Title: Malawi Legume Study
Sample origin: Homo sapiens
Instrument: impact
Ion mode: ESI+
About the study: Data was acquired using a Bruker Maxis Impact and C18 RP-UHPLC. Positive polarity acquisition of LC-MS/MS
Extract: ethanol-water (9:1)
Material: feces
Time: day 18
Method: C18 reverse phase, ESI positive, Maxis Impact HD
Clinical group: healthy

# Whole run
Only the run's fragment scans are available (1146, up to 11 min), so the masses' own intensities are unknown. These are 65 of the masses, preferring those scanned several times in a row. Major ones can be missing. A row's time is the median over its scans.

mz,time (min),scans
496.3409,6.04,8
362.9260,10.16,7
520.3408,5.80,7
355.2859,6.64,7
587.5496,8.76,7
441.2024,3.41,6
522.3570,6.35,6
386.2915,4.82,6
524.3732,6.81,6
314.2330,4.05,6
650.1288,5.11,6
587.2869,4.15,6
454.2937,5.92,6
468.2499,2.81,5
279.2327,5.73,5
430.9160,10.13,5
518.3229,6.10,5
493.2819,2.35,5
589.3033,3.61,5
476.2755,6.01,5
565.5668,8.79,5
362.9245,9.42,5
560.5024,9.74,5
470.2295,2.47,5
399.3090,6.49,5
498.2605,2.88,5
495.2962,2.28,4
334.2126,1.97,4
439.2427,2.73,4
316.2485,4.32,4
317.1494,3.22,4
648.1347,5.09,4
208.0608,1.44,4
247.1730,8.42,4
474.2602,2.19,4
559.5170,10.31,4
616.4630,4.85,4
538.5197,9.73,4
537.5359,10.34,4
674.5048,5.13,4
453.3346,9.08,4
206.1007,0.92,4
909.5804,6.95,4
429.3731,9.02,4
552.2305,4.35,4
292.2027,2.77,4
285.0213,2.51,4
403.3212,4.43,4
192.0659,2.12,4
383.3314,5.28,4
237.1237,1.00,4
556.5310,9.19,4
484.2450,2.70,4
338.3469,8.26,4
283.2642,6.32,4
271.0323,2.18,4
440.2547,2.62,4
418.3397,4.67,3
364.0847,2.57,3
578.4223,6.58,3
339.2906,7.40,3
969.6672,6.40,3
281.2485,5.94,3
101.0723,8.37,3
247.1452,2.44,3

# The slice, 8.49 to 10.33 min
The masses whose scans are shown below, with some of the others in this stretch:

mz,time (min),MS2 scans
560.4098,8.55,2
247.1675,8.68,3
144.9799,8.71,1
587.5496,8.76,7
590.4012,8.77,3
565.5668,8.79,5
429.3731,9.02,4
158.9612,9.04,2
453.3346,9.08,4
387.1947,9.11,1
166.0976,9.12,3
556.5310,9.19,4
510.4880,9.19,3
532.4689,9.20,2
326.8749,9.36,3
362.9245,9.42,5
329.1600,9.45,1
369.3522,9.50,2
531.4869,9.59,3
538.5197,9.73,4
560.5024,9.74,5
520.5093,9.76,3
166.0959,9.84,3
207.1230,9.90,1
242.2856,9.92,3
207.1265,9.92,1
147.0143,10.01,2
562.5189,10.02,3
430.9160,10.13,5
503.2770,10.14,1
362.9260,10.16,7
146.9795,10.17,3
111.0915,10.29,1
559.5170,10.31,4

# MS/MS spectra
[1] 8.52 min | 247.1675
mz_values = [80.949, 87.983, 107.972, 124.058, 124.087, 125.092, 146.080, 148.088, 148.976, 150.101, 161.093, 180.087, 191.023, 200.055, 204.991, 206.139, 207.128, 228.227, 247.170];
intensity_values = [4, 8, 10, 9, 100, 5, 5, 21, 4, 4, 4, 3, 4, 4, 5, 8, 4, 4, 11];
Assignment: Ion formula probably C12H19N6+. This scan alone may not settle the call. Confidence 0.90.
Annotated peaks: 206.139 = C10H16N5+ (loss of C2H3N); 148.088 = C8H10N3+ (loss of C4H9N3); 124.087 = C6H10N3+ (loss of C6H9N3)

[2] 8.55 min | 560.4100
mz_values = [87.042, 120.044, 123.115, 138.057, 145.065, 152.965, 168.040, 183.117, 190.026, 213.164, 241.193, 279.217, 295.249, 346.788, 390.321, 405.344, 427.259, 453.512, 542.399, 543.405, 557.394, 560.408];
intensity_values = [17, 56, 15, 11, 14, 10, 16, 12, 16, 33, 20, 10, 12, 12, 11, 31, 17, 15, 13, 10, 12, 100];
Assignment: Ion formula probably C37H54NO3+. This scan alone may not settle the call.

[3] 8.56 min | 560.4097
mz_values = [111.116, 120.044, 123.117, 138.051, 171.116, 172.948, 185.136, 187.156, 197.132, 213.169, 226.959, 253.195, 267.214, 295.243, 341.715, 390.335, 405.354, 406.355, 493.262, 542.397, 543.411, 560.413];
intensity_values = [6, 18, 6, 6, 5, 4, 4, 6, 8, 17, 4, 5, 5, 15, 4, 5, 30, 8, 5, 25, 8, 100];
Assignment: Ion formula probably C37H54NO3+. This scan alone may not settle the call. Confidence 0.76.
Annotated peaks: 560.413 = C37H54NO3+ (precursor); 542.397 = C37H52NO2+ (loss of H2O); 405.354 = C30H45+ (loss of C7H9NO3); 390.335 = C25H44NO2+ (loss of C12H10O); 295.243 = C22H31+; 253.195 = C19H25+; 197.132 = C15H17+; 171.116 = C13H15+; 123.117 = C9H15+; 120.044 = C7H6NO+; 111.116 = C8H15+

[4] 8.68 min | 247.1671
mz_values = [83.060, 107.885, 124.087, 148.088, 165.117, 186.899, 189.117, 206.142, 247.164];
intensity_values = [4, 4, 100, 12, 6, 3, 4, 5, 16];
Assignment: Ion formula probably C12H19N6+. Confidence 0.74.
Annotated peaks: 247.164 = C12H19N6+ (precursor); 206.142 = C10H16N5+ (loss of C2H3N); 148.088 = C8H10N3+ (loss of C4H9N3); 124.087 = C6H10N3+ (loss of C6H9N3)

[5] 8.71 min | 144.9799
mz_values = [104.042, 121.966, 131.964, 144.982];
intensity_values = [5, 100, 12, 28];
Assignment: Reads as inorganic or metal-containing ion. Confidence 0.80.

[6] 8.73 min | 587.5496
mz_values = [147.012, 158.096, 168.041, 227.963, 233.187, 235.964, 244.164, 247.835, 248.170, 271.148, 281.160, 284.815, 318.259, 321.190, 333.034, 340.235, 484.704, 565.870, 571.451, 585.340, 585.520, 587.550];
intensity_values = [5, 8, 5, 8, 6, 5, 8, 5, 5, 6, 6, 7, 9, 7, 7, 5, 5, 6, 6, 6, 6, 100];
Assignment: Ion formula probably C36H72N2NaO2+. This ion alone may not settle the call.

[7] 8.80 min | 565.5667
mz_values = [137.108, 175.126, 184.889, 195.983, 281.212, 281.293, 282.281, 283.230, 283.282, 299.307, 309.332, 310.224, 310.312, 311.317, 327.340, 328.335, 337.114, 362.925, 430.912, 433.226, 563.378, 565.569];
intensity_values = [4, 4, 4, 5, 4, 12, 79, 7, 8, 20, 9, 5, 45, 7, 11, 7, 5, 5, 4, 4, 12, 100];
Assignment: Likely N-[2-(hexadecanoylamino)ethyl]octadecanamide, CCCCCCCCCCCCCCCCCC(=O)NCCNC(=O)CCCCCCCCCCCCCCC or a close isomer (C36H72N2O2, [M+H]+). Confidence 0.74. Likely class: Fatty Acyls. This scan alone may not settle the call.
Annotated peaks: 565.569 = C36H73N2O2+ (precursor); 310.312 = C20H40NO+; 299.307 = C18H39N2O+; 282.281 = C18H36NO+; 137.108 = C8H13N2+

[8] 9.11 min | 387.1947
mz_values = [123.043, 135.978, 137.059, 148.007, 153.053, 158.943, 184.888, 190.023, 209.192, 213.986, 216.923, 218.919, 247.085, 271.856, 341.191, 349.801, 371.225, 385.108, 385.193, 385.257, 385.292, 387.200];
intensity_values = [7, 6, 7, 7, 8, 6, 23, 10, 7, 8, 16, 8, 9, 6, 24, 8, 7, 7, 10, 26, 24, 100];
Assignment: Mass differences fit CH2O2 to 341.191. Formula: undetermined. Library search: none.

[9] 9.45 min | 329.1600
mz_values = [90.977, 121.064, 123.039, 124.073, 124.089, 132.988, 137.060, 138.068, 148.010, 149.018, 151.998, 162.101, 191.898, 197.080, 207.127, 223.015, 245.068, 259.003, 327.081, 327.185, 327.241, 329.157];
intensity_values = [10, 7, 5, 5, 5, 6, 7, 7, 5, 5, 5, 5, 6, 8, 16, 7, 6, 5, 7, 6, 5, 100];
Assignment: Formula: undetermined. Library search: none.

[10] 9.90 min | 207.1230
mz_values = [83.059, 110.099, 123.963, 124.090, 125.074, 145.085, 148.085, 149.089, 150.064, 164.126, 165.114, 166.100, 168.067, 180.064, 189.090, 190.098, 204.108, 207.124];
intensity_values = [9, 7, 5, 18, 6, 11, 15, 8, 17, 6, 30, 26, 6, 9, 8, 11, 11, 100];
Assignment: Ion formula C10H15N4O+; adduct and structure open. This scan alone may not settle the call.

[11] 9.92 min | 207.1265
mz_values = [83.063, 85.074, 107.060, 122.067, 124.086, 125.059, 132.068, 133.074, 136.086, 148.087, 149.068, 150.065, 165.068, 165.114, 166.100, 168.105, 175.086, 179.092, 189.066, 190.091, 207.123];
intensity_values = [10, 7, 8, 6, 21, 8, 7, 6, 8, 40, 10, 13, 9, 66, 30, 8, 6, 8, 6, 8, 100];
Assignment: Ion formula C10H15N4O+; adduct and structure open. Confidence 0.92.
Annotated peaks: 207.123 = C10H15N4O+ (precursor); 179.092 = C8H11N4O+ (loss of C2H4); 165.114 = C8H13N4+ (loss of C2H2O); 148.087 = C8H10N3+ (loss of C2H5NO); 136.086 = C7H10N3+ (loss of C3H5NO); 124.086 = C6H10N3+ (loss of C4H5NO); 107.060 = C6H7N2+ (loss of C4H8N2O)

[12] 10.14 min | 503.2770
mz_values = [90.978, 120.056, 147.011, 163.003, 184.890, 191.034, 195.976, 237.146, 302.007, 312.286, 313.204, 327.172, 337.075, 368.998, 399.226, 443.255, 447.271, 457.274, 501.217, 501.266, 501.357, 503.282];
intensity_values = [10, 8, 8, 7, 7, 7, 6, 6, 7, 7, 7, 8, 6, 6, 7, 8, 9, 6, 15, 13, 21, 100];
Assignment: Mass differences fit CH2O2 to 457.274, C2H4O2 to 443.255. Formula: undetermined. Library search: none.

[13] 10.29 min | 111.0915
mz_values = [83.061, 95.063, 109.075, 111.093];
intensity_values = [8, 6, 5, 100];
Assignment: Ion formula C6H11N2+; adduct and structure open. This scan alone may not settle the call.

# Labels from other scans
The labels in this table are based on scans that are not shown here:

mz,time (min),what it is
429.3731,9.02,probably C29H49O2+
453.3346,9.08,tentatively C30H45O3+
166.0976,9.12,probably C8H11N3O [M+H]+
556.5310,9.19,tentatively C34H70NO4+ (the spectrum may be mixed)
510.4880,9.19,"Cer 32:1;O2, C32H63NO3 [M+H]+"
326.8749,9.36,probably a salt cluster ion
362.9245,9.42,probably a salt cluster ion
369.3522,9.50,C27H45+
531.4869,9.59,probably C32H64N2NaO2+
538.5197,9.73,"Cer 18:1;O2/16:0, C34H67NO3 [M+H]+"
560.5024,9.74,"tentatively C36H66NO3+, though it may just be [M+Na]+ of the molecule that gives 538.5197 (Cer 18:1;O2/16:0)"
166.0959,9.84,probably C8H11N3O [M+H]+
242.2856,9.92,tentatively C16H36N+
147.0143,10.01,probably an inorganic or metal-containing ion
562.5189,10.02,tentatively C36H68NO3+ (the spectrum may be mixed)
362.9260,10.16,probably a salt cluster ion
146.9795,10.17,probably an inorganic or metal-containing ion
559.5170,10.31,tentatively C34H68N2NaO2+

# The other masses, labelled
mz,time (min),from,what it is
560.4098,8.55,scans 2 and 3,tentatively C37H54NO3+
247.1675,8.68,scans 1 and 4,tentatively C12H19N6+
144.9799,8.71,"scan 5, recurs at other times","probably an inorganic or metal-containing ion (perhaps background, or a peak's tail)"
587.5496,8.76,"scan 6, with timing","probably [M+Na]+ of the molecule that gives 565.5668 (likely N-[2-(hexadecanoylamino)ethyl]octadecanamide or an isomer), usually a lab contaminant"
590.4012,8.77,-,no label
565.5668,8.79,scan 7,"likely N-[2-(hexadecanoylamino)ethyl]octadecanamide or an isomer, C36H72N2O2 [M+H]+, usually a lab contaminant"
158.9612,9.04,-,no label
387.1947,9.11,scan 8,no label
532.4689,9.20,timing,probably [M+Na]+ of the molecule that gives 510.4880 (Cer 32:1;O2)
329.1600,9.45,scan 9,no label
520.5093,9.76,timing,probably [M+H-H2O]+ of the molecule that gives 538.5197 (Cer 18:1;O2/16:0)
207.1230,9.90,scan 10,probably C10H15N4O+
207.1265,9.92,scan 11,C10H15N4O+
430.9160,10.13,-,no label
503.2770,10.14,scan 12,no label
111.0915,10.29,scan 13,probably C6H11N2+

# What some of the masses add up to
- At 8.79 min, 2 masses probably come from one molecule, likely N-[2-(hexadecanoylamino)ethyl]octadecanamide or an isomer (C36H72N2O2), usually a lab contaminant: 565.5668 [M+H]+ and 587.5496 [M+Na]+.
- At 9.19 min, 2 masses probably come from one molecule, Cer 32:1;O2 (C32H63NO3): 510.4880 [M+H]+ and 532.4689 [M+Na]+.
- At 9.73 min, 2 masses probably come from one molecule, Cer 18:1;O2/16:0 (C34H67NO3): 538.5197 [M+H]+ and 520.5093 [M+H-H2O]+.